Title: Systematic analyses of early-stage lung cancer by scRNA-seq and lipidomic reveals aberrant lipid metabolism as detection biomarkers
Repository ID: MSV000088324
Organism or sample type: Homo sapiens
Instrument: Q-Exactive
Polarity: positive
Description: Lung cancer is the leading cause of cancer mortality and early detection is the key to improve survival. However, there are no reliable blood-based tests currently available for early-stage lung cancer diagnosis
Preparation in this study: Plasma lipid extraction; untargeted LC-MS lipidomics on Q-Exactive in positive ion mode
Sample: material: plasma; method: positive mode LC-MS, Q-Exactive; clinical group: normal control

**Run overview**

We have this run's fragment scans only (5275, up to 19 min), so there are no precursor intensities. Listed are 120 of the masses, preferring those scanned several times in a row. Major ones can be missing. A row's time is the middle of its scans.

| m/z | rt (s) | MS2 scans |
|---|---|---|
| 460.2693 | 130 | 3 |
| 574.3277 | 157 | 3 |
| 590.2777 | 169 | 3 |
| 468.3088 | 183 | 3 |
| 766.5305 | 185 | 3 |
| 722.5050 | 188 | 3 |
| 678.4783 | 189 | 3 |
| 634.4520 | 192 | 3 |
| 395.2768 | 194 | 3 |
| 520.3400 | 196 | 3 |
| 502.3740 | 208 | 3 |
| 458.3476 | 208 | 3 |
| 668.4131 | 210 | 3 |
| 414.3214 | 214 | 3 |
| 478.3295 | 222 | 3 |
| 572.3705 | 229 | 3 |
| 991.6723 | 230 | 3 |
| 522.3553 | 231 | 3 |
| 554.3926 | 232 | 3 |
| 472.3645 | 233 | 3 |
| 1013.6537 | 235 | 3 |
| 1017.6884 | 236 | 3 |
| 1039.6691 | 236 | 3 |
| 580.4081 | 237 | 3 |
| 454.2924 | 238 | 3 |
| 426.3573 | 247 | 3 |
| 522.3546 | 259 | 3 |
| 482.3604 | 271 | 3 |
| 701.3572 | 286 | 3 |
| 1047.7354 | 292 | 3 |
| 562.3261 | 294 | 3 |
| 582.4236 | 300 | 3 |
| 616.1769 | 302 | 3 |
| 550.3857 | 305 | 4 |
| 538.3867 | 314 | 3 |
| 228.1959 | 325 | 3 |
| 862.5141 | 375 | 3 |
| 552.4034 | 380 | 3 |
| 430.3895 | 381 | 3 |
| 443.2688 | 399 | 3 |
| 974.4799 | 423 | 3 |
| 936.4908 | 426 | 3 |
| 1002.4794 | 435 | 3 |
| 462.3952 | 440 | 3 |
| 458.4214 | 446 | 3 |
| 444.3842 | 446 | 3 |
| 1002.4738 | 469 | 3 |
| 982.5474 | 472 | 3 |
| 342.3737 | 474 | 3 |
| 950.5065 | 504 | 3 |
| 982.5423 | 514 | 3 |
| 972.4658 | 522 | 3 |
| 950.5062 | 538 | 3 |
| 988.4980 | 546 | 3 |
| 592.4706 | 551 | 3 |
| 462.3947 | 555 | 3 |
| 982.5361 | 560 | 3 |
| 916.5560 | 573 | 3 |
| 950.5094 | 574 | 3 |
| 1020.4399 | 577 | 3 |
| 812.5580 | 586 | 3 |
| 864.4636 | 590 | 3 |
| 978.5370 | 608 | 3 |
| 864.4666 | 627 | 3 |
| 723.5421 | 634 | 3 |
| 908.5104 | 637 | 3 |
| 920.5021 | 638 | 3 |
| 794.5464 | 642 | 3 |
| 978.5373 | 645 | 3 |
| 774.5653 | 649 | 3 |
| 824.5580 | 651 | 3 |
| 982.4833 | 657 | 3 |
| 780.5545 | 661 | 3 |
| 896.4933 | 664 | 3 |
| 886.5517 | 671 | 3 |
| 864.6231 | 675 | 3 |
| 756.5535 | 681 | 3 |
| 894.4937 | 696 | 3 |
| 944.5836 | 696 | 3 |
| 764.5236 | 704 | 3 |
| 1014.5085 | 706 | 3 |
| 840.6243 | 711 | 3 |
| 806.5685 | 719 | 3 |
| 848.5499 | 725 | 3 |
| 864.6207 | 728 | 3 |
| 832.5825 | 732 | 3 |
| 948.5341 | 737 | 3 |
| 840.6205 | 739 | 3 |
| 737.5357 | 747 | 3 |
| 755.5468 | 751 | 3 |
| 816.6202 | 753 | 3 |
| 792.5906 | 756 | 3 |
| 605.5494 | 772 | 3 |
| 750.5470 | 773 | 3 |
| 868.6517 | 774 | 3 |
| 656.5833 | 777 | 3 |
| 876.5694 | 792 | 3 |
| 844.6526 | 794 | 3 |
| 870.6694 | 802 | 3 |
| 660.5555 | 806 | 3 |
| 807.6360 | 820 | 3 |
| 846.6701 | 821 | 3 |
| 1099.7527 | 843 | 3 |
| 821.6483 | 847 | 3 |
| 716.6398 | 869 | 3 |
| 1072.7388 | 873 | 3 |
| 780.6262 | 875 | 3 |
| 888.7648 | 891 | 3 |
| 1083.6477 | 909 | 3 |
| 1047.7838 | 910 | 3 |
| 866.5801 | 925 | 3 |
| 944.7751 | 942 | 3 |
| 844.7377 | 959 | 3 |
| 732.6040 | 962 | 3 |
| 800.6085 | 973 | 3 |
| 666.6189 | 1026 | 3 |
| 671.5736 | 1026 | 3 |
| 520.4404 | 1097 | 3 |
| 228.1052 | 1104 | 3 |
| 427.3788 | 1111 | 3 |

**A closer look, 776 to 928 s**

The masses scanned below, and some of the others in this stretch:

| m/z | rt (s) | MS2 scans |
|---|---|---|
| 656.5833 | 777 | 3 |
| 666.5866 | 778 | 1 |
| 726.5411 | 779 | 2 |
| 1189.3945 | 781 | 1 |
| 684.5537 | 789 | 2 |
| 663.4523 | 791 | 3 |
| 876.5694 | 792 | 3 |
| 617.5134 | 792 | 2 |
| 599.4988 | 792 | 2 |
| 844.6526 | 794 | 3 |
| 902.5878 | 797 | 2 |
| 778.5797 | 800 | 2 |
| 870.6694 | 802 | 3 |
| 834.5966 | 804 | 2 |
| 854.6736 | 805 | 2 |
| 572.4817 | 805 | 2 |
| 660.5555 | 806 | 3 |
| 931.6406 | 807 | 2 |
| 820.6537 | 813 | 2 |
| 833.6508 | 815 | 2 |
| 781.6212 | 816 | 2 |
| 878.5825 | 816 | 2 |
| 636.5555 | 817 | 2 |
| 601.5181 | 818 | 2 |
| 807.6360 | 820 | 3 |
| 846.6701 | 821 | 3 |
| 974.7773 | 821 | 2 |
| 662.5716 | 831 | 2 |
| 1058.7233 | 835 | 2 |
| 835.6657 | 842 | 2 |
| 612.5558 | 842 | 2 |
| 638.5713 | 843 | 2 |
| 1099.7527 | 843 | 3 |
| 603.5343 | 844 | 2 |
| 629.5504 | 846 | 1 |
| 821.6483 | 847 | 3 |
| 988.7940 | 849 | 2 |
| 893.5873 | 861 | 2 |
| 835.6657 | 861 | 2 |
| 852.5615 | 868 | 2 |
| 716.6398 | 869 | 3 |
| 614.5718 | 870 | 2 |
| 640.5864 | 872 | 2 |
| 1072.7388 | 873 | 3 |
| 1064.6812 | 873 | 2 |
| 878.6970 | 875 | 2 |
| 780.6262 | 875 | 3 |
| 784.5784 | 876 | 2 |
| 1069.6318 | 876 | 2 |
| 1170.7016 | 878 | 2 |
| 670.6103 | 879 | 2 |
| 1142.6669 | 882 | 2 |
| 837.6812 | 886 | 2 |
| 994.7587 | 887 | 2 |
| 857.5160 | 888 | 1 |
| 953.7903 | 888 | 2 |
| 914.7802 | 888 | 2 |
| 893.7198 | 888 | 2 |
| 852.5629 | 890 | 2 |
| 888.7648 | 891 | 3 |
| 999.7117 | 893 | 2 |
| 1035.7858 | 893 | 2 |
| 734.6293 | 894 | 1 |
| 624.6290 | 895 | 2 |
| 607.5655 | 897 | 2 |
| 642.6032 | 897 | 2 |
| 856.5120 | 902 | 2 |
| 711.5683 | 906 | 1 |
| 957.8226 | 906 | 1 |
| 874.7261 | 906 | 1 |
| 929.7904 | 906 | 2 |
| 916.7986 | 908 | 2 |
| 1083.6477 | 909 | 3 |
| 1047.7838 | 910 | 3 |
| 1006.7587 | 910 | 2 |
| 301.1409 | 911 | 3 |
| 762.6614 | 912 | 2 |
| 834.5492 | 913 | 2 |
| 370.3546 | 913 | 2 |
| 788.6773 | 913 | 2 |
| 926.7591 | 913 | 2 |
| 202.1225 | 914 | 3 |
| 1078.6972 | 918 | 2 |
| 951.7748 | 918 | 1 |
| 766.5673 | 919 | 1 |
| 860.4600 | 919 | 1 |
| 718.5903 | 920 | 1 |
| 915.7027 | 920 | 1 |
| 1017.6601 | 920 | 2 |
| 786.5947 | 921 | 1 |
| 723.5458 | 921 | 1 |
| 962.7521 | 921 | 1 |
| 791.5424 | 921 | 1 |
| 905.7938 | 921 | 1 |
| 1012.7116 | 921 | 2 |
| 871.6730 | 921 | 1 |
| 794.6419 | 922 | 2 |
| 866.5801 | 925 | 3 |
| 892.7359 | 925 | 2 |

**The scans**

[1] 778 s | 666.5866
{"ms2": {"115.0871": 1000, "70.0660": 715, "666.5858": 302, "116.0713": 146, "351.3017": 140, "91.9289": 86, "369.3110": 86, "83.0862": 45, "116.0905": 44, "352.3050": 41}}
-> Likely formula C40H76N2O5 ([M+H]+, ion C40H77N2O5+). The selected precursor is its M+1 isotope peak.

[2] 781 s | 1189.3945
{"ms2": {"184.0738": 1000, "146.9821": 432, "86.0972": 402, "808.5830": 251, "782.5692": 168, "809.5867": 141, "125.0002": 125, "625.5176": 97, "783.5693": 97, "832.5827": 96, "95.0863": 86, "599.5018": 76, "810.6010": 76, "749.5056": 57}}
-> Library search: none. No confident formula. Low-mass fragments fit 95.0863 C7H11+, 86.0972 C5H12N+.

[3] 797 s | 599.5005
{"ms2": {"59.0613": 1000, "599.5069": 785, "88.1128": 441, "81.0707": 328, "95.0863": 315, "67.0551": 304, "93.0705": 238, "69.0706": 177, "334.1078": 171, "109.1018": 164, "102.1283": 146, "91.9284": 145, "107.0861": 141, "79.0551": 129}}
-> Ion formula probably C39H67O4+. This ion alone may not settle the call.
Peak assignments:
67.0551 = C5H7+
69.0706 = C5H9+
79.0551 = C6H7+
81.0707 = C6H9+
93.0705 = C7H9+
95.0863 = C7H11+
107.0861 = C8H11+
109.1018 = C8H13+
599.5069 = C39H67O4+ precursor

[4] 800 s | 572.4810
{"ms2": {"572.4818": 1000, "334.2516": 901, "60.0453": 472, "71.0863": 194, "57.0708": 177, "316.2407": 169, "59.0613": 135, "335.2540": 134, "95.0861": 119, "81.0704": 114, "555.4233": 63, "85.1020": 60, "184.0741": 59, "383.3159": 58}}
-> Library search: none. Ranked ion formulas (unconfirmed): C33H67NO4P+, score 0.17. Low-mass fragments fit 95.0861 C7H11+, 85.1020 C6H13+, 81.0704 C6H9+, 71.0863 C5H11+, 60.0453 C2H6NO+, 59.0613 C2H7N2+, 57.0708 C4H9+.

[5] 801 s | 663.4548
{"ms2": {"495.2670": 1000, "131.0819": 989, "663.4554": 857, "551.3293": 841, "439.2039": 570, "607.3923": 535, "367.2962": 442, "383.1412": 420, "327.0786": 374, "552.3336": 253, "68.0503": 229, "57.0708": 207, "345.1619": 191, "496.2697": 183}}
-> Tentatively Tris(2,4-di-tert-butylphenyl)phosphate, CC(C)(C)c1ccc(OP(=O)(Oc2ccc(C(C)(C)C)cc2C(C)(C)C)Oc2ccc(C(C)(C)C)cc2C(C)(C)C)c(C(C)(C)C)c1 or a related isomer (C42H63O4P, [M+H]+).
Structure candidates for C42H63O4P [M+H]+, most likely first:
Tris(2,4-di-tert-butylphenyl)phosphate, CC(C)(C)c1ccc(OP(=O)(Oc2ccc(C(C)(C)C)cc2C(C)(C)C)Oc2ccc(C(C)(C)C)cc2C(C)(C)C)c(C(C)(C)C)c1 0.29
tris(2,5-ditert-butylphenyl) phosphate, CC(C)(C)c1ccc(C(C)(C)C)c(OP(=O)(Oc2cc(C(C)(C)C)ccc2C(C)(C)C)Oc2cc(C(C)(C)C)ccc2C(C)(C)C)c1 0.04
tris(3,5-ditert-butylphenyl) phosphate, CC(C)(C)c1cc(OP(=O)(Oc2cc(C(C)(C)C)cc(C(C)(C)C)c2)Oc2cc(C(C)(C)C)cc(C(C)(C)C)c2)cc(C(C)(C)C)c1 0.04
tris(3,4-ditert-butylphenyl) phosphate, CC(C)(C)c1ccc(OP(=O)(Oc2ccc(C(C)(C)C)c(C(C)(C)C)c2)Oc2ccc(C(C)(C)C)c(C(C)(C)C)c2)cc1C(C)(C)C 0.04
not listed 0.59
Peak assignments:
57.0708 = C4H9+
327.0786 = C18H16O4P+
345.1619 = C20H26O3P+
383.1412 = C22H24O4P+
439.2039 = C26H32O4P+
495.2670 = C30H40O4P+
551.3293 = C34H48O4P+
607.3923 = C38H56O4P+ (C4H8 lost)
663.4554 = C42H64O4P+ precursor

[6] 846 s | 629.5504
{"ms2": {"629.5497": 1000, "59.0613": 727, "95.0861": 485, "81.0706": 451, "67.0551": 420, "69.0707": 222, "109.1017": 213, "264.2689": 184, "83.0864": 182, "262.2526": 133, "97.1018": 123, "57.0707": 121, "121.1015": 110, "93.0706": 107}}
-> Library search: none. Ranked ion formulas (unconfirmed): C36H73N2O6+, score 0.11. Low-mass fragments fit 121.1015 C9H13+, 109.1017 C8H13+, 97.1018 C7H13+, 95.0861 C7H11+, 93.0706 C7H9+, 83.0864 C6H11+, 81.0706 C6H9+, 69.0707 C5H9+, 67.0551 C5H7+, 59.0613 C2H7N2+, 57.0707 C4H9+.

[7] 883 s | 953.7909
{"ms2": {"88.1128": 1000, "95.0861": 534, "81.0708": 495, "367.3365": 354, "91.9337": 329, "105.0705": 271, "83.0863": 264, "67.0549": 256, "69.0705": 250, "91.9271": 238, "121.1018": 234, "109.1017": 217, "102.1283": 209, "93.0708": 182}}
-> Ion formula probably C59H105N2O7+. This ion alone may not settle the call.
Peak assignments:
67.0549 = C5H7+
69.0705 = C5H9+
81.0708 = C6H9+
83.0863 = C6H11+
88.1128 = C5H14N+
93.0708 = C7H9+
95.0861 = C7H11+
102.1283 = C6H16N+
105.0705 = C8H9+
109.1017 = C8H13+
121.1018 = C9H13+

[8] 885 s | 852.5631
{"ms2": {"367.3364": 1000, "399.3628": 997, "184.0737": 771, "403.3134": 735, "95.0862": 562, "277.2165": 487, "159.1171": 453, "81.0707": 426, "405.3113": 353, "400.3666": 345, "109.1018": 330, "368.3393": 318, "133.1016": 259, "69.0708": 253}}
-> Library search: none. No confident formula. Low-mass fragments fit 133.1016 C10H13+, 109.1018 C8H13+, 95.0862 C7H11+, 81.0707 C6H9+, 69.0708 C5H9+.

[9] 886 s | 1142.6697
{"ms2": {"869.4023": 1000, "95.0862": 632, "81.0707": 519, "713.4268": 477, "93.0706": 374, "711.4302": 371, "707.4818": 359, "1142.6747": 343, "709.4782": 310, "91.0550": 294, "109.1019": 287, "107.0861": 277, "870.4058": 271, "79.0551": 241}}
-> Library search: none. No confident formula. Low-mass fragments fit 109.1019 C8H13+, 107.0861 C8H11+, 95.0862 C7H11+, 93.0706 C7H9+, 91.0550 C7H7+, 81.0707 C6H9+, 79.0551 C6H7+. Commonly read as 91.0550 (benzyl or tropylium), though other structures fit.

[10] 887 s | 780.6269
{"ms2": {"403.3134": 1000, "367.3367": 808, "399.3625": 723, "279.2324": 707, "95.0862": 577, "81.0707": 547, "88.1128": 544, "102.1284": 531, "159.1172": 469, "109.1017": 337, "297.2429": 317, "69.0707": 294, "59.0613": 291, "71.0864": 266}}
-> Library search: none. No confident formula. Low-mass fragments fit 109.1017 C8H13+, 102.1284 C6H16N+, 95.0862 C7H11+, 88.1128 C5H14N+, 81.0707 C6H9+, 71.0864 C5H11+, 69.0707 C5H9+, 59.0613 C2H7N2+.

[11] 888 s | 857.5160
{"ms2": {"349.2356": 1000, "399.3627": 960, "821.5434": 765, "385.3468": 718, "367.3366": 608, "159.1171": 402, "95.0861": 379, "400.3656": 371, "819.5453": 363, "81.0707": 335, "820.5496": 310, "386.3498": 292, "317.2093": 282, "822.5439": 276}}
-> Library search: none. No confident formula. Neutral losses: HCl to 821.5434. Low-mass fragments fit 95.0861 C7H11+, 81.0707 C6H9+.

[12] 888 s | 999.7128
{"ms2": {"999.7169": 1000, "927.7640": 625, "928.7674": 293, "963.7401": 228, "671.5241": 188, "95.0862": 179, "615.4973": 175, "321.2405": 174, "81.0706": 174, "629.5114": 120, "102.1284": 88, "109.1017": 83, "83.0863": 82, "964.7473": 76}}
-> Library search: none. No confident formula. Neutral losses: HCl to 963.7401. Low-mass fragments fit 109.1017 C8H13+, 102.1284 C6H16N+, 95.0862 C7H11+, 83.0863 C6H11+, 81.0706 C6H9+.

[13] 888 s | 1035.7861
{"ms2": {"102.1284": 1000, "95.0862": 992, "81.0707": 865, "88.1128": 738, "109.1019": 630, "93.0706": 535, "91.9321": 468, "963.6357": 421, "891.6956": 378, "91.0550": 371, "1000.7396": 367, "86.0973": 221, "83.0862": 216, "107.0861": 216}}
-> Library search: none. No confident formula. Low-mass fragments fit 109.1019 C8H13+, 107.0861 C8H11+, 102.1284 C6H16N+, 95.0862 C7H11+, 93.0706 C7H9+, 91.0550 C7H7+, 88.1128 C5H14N+, 86.0973 C5H12N+, 83.0862 C6H11+, 81.0707 C6H9+. Commonly read as 91.0550 (benzyl or tropylium), though other structures fit.

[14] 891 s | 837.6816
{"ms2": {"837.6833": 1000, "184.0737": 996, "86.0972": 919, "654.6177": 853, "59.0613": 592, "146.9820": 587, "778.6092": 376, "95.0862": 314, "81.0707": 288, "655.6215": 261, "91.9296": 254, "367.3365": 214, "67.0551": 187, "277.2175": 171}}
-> Ion formula probably C47H95N2NaO6P+. Likely class: Sphingolipids.
Peak assignments:
59.0613 = C2H7N2+
67.0551 = C5H7+
81.0707 = C6H9+
86.0972 = C5H12N+
95.0862 = C7H11+
778.6092 = C44H86NNaO6P+ (C3H9N lost)
837.6833 = C47H95N2NaO6P+ precursor

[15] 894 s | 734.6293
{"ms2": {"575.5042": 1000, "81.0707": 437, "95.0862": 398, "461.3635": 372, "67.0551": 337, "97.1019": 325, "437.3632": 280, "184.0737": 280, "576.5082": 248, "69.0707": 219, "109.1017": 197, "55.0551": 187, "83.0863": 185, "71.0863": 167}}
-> Lipid: TG 42:3 (C45H80O6, [M+NH4]+).
Peak assignments:
55.0551 = C4H7+
67.0551 = C5H7+
69.0707 = C5H9+
71.0863 = C5H11+
81.0707 = C6H9+
83.0863 = C6H11+
95.0862 = C7H11+
97.1019 = C7H13+
109.1017 = C8H13+
437.3632 = C27H49O4+
461.3635 = C29H49O4+
575.5042 = C37H67O4+

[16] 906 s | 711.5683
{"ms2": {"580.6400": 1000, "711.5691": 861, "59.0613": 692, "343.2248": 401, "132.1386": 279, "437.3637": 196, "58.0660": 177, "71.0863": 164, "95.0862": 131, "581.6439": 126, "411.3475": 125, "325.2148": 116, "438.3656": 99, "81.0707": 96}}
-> Ion formula probably C47H76NaO3+. This scan alone may not settle the call. Much of the strong signal is not assigned to this ion.

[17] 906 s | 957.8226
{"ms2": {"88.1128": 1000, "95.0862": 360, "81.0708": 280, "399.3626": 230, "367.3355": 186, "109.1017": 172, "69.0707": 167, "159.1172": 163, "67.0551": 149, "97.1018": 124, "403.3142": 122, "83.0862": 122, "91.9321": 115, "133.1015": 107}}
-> Ion formula probably C59H109N2O7+. This ion alone may not settle the call.
Peak assignments:
67.0551 = C5H7+
69.0707 = C5H9+
81.0708 = C6H9+
83.0862 = C6H11+
88.1128 = C5H14N+
95.0862 = C7H11+
97.1018 = C7H13+
109.1017 = C8H13+
133.1015 = C10H13+
159.1172 = C12H15+
403.3142 = C28H39N2+

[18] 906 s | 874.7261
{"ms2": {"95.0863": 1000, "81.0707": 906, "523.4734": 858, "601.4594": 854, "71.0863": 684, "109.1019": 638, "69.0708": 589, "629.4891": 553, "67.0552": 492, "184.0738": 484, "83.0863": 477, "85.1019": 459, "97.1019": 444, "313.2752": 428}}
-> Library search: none. No confident formula. Low-mass fragments fit 109.1019 C8H13+, 97.1019 C7H13+, 95.0863 C7H11+, 85.1019 C6H13+, 83.0863 C6H11+, 81.0707 C6H9+, 71.0863 C5H11+, 69.0708 C5H9+, 67.0552 C5H7+.

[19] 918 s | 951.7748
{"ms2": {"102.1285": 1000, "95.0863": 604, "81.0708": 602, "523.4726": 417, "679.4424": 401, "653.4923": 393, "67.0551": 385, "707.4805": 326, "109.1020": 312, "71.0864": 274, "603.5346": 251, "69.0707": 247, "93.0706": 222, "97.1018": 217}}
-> Ion formula probably C59H103N2O7+. This ion alone may not settle the call.
Peak assignments:
67.0551 = C5H7+
69.0707 = C5H9+
71.0864 = C5H11+
81.0708 = C6H9+
93.0706 = C7H9+
95.0863 = C7H11+
97.1018 = C7H13+
102.1285 = C6H16N+
109.1020 = C8H13+
653.4923 = C40H65N2O5+

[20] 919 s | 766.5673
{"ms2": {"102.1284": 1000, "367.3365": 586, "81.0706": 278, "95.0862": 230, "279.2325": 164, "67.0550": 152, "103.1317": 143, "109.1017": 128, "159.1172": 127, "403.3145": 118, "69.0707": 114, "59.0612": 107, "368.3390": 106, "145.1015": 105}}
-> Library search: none. No confident formula. Low-mass fragments fit 109.1017 C8H13+, 102.1284 C6H16N+, 95.0862 C7H11+, 81.0706 C6H9+, 69.0707 C5H9+, 67.0550 C5H7+, 59.0612 C2H7N2+.

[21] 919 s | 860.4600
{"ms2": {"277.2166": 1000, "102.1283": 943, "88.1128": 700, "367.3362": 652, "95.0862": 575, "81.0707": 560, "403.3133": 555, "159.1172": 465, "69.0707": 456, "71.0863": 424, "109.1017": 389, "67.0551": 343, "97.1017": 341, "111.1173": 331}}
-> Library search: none. No confident formula. Low-mass fragments fit 111.1173 C8H15+, 109.1017 C8H13+, 102.1283 C6H16N+, 97.1017 C7H13+, 95.0862 C7H11+, 88.1128 C5H14N+, 81.0707 C6H9+, 71.0863 C5H11+, 69.0707 C5H9+, 67.0551 C5H7+.

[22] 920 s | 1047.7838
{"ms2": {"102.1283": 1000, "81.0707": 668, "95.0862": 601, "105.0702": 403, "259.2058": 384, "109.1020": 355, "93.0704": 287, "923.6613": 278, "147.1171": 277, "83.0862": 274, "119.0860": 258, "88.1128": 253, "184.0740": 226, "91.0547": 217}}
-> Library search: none. No confident formula. Low-mass fragments fit 119.0860 C9H11+, 109.1020 C8H13+, 105.0702 C8H9+, 102.1283 C6H16N+, 95.0862 C7H11+, 93.0704 C7H9+, 91.0547 C7H7+, 88.1128 C5H14N+, 83.0862 C6H11+, 81.0707 C6H9+. Commonly read as 91.0547 (benzyl or tropylium), though other structures fit.

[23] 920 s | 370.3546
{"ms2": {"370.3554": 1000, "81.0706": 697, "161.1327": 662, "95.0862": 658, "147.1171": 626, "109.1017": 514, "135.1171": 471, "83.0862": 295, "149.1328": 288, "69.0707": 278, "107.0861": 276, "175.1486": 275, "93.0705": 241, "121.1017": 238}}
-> The ion is C27H45+. Likely class: Steroids and steroid derivatives. The selected precursor is its M+1 isotope peak.

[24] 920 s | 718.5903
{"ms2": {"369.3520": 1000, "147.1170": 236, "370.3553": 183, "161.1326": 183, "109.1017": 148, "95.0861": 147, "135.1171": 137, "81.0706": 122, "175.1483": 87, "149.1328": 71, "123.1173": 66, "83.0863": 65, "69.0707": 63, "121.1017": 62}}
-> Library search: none. No confident formula. Low-mass fragments fit 123.1173 C9H15+, 121.1017 C9H13+, 109.1017 C8H13+, 95.0861 C7H11+, 83.0863 C6H11+, 81.0706 C6H9+, 69.0707 C5H9+.

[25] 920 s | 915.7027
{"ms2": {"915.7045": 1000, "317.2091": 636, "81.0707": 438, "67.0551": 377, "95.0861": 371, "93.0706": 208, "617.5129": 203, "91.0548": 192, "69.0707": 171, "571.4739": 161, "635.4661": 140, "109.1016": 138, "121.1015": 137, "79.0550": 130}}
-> Ion formula probably C57H96NaO7+.
Peak assignments:
67.0551 = C5H7+
69.0707 = C5H9+
79.0550 = C6H7+
81.0707 = C6H9+
91.0548 = C7H7+
93.0706 = C7H9+
95.0861 = C7H11+
109.1016 = C8H13+
121.1015 = C9H13+
317.2091 = C18H30NaO3+
915.7045 = C57H96NaO7+ precursor

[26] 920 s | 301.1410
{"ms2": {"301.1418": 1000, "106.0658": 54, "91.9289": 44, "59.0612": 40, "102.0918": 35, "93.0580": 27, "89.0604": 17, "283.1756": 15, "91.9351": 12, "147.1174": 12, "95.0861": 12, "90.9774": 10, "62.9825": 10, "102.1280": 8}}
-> Ion formula probably C16H22NaO4+. This scan alone may not settle the call.

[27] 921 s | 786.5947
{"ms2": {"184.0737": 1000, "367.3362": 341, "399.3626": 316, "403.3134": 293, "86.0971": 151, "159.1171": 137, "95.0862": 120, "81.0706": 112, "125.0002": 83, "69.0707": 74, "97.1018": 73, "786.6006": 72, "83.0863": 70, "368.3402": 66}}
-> Ion formula probably C44H85NO8P+. This scan alone may not settle the call.
Peak assignments:
69.0707 = C5H9+
81.0706 = C6H9+
83.0863 = C6H11+
86.0971 = C5H12N+
95.0862 = C7H11+
97.1018 = C7H13+
125.0002 = C2H6O4P+
159.1171 = C12H15+
184.0737 = C5H15NO4P+
367.3362 = C27H43+
399.3626 = C28H47O+
786.6006 = C44H85NO8P+ precursor

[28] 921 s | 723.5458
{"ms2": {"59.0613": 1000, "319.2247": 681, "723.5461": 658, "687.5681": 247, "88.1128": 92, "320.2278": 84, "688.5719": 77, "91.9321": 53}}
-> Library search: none. No confident formula. Low-mass fragments fit 88.1128 C5H14N+, 59.0613 C2H7N2+.

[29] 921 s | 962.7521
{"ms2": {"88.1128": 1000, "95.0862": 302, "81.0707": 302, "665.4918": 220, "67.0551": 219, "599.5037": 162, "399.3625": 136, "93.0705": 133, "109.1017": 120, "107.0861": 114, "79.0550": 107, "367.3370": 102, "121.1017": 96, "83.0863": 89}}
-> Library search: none. No confident formula. Low-mass fragments fit 121.1017 C9H13+, 109.1017 C8H13+, 107.0861 C8H11+, 95.0862 C7H11+, 93.0705 C7H9+, 88.1128 C5H14N+, 83.0863 C6H11+, 81.0707 C6H9+, 79.0550 C6H7+, 67.0551 C5H7+.

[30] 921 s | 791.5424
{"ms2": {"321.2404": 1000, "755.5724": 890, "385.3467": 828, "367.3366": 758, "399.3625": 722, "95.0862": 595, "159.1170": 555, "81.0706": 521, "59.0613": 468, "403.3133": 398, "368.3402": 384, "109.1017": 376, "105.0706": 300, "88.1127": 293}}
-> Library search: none. No confident formula. Neutral losses: HCl to 755.5724. Low-mass fragments fit 109.1017 C8H13+, 105.0706 C8H9+, 95.0862 C7H11+, 88.1127 C5H14N+, 81.0706 C6H9+, 59.0613 C2H7N2+.

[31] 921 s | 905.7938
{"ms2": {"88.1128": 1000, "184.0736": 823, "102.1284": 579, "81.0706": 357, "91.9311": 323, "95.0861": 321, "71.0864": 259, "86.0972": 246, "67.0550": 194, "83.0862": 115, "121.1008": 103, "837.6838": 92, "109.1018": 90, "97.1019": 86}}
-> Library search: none. No confident formula. Low-mass fragments fit 109.1018 C8H13+, 102.1284 C6H16N+, 97.1019 C7H13+, 95.0861 C7H11+, 88.1128 C5H14N+, 86.0972 C5H12N+, 83.0862 C6H11+, 81.0706 C6H9+, 71.0864 C5H11+, 67.0550 C5H7+.

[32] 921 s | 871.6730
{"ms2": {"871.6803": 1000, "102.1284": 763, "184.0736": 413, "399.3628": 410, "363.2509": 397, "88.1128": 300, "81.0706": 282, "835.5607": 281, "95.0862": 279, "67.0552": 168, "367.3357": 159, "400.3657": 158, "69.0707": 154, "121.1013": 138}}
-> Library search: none. No confident formula. Low-mass fragments fit 102.1284 C6H16N+, 95.0862 C7H11+, 88.1128 C5H14N+, 81.0706 C6H9+, 69.0707 C5H9+, 67.0552 C5H7+.

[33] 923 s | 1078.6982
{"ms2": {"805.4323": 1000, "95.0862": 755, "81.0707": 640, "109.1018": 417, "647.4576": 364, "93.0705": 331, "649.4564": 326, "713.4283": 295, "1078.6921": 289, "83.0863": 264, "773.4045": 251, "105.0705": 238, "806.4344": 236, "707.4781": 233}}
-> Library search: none. No confident formula. Low-mass fragments fit 109.1018 C8H13+, 105.0705 C8H9+, 95.0862 C7H11+, 93.0705 C7H9+, 83.0863 C6H11+, 81.0707 C6H9+.

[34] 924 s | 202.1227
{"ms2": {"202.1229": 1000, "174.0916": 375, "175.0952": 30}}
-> [M+H]+ of C13H15NO; best candidate, uncertain: 6-ethoxy-2,4-dimethylquinoline, CCOc1ccc2nc(C)cc(C)c2c1. Likely class: Quinolines and derivatives.
Structure candidates for C13H15NO [M+H]+, most likely first:
6-ethoxy-2,4-dimethylquinoline, CCOc1ccc2nc(C)cc(C)c2c1 0.67
not listed 0.33
Peak assignments:
174.0916 = C11H12NO+ (C2H4 lost)
202.1229 = C13H16NO+ precursor

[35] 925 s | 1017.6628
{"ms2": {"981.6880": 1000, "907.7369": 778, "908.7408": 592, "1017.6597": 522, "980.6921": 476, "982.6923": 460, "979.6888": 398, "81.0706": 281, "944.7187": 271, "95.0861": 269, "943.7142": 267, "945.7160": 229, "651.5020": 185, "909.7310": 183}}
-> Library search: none. No confident formula. Neutral losses: HCl to 981.6880. Low-mass fragments fit 95.0861 C7H11+, 81.0706 C6H9+.

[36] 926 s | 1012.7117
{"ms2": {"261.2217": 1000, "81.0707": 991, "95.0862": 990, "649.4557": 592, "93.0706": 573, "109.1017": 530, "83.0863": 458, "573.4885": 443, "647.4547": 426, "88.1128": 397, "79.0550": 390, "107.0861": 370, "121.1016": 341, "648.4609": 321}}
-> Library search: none. No confident formula. Low-mass fragments fit 121.1016 C9H13+, 109.1017 C8H13+, 107.0861 C8H11+, 95.0862 C7H11+, 93.0706 C7H9+, 88.1128 C5H14N+, 83.0863 C6H11+, 81.0707 C6H9+, 79.0550 C6H7+.

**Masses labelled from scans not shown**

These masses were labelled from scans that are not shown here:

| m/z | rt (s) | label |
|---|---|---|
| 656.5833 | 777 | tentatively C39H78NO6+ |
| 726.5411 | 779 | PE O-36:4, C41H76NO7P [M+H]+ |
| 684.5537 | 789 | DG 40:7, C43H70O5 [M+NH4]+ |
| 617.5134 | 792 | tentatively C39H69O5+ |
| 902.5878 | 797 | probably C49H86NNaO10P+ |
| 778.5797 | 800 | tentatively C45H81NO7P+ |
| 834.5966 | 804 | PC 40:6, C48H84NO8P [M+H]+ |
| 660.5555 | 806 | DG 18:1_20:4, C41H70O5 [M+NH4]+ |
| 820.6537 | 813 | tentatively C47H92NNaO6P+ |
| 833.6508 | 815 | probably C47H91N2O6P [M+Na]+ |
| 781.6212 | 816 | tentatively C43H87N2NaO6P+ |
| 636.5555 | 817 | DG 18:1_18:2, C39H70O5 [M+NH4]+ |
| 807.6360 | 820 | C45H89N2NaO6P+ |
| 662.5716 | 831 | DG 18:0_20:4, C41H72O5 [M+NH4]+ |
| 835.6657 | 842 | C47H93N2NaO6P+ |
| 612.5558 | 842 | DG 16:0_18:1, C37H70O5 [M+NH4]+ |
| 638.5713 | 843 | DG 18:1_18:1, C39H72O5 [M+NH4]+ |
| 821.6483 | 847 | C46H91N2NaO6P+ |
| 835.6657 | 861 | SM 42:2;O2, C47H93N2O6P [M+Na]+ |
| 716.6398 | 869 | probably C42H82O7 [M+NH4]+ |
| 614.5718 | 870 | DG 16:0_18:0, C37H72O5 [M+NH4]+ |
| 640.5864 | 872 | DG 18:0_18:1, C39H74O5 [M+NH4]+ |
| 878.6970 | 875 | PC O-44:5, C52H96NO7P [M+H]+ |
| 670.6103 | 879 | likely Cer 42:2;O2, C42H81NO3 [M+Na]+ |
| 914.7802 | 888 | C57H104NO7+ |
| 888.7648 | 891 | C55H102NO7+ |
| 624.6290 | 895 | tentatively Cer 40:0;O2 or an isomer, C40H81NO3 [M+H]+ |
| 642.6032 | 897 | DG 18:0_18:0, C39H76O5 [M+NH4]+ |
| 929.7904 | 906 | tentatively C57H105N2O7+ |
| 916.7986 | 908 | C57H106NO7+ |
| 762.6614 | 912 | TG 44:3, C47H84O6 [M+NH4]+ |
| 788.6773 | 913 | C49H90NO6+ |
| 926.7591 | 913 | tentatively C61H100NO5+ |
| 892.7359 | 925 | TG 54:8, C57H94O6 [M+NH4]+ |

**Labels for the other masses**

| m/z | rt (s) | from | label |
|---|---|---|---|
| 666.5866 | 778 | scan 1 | perhaps an isotope peak of C40H77N2O5+ |
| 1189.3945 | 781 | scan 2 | unknown |
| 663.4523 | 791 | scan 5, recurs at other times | tentatively Tris(2,4-di-tert-butylphenyl)phosphate or an isomer, C42H63O4P [M+H]+, usually a lab contaminant (perhaps background, or a peak's tail) |
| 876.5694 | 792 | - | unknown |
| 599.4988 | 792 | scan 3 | tentatively C39H67O4+ |
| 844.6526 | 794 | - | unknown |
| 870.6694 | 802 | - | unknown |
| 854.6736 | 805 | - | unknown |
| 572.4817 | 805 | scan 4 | unknown |
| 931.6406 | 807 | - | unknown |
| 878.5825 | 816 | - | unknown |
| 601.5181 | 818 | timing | probably [M+H-H2O]+ of the molecule that gives 636.5555 (DG 18:1_18:2) |
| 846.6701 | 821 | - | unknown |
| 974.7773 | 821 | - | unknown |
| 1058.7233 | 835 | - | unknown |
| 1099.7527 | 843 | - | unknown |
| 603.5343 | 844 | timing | probably [M+H-H2O]+ of the molecule that gives 638.5713 (DG 18:1_18:1) |
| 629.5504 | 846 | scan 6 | unknown |
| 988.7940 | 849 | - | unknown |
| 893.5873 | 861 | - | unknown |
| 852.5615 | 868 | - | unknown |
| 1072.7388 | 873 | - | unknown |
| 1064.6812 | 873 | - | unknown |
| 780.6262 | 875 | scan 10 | unknown |
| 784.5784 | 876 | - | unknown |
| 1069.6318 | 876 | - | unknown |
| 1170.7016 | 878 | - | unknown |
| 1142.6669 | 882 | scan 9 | unknown |
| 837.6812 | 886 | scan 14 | tentatively C47H95N2NaO6P+ |
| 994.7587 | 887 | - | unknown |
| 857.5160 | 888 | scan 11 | unknown |
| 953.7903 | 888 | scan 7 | tentatively C59H105N2O7+ |
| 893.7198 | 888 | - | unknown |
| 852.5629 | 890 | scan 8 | unknown |
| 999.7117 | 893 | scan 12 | unknown |
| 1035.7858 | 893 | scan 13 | unknown |
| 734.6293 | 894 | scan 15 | TG 42:3, C45H80O6 [M+NH4]+ |
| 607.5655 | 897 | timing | probably [M+H-H2O]+ of the molecule that gives 642.6032 (DG 18:0_18:0) |
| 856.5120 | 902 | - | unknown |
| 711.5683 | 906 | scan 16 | tentatively C47H76NaO3+ (the spectrum may be mixed) |
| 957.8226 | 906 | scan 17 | tentatively C59H109N2O7+ |
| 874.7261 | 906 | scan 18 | unknown |
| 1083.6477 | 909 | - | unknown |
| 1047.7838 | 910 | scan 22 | unknown |
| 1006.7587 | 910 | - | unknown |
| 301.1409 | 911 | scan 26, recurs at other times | tentatively C16H22NaO4+ (perhaps background, or a peak's tail) |
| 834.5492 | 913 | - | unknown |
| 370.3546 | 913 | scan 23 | perhaps an isotope peak of C27H45+ |
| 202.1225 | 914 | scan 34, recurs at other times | tentatively 6-ethoxy-2,4-dimethylquinoline, C13H15NO [M+H]+ (perhaps background, or a peak's tail) |
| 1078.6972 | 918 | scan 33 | unknown |
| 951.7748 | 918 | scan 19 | tentatively C59H103N2O7+ |
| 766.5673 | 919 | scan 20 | unknown |
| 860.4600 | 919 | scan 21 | unknown |
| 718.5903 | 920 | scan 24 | unknown |
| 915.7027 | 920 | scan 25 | tentatively C57H96NaO7+ |
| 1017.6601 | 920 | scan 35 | unknown |
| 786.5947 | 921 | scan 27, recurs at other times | tentatively C44H85NO8P+ (perhaps background, or a peak's tail) |
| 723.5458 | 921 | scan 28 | unknown |
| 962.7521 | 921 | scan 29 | unknown |
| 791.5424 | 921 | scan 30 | unknown |
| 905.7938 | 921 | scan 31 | unknown |
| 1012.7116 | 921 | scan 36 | unknown |
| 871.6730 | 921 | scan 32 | unknown |
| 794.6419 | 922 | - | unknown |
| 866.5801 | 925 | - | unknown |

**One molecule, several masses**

- At 817 s, 2 masses probably come from one molecule, DG 18:1_18:2 (C39H70O5): 636.5555 [M+NH4]+ and 601.5181 [M+H-H2O]+.
- At 843 s, 2 masses probably come from one molecule, DG 18:1_18:1 (C39H72O5): 638.5713 [M+NH4]+ and 603.5343 [M+H-H2O]+.
- At 897 s, 2 masses probably come from one molecule, DG 18:0_18:0 (C39H76O5): 642.6032 [M+NH4]+ and 607.5655 [M+H-H2O]+.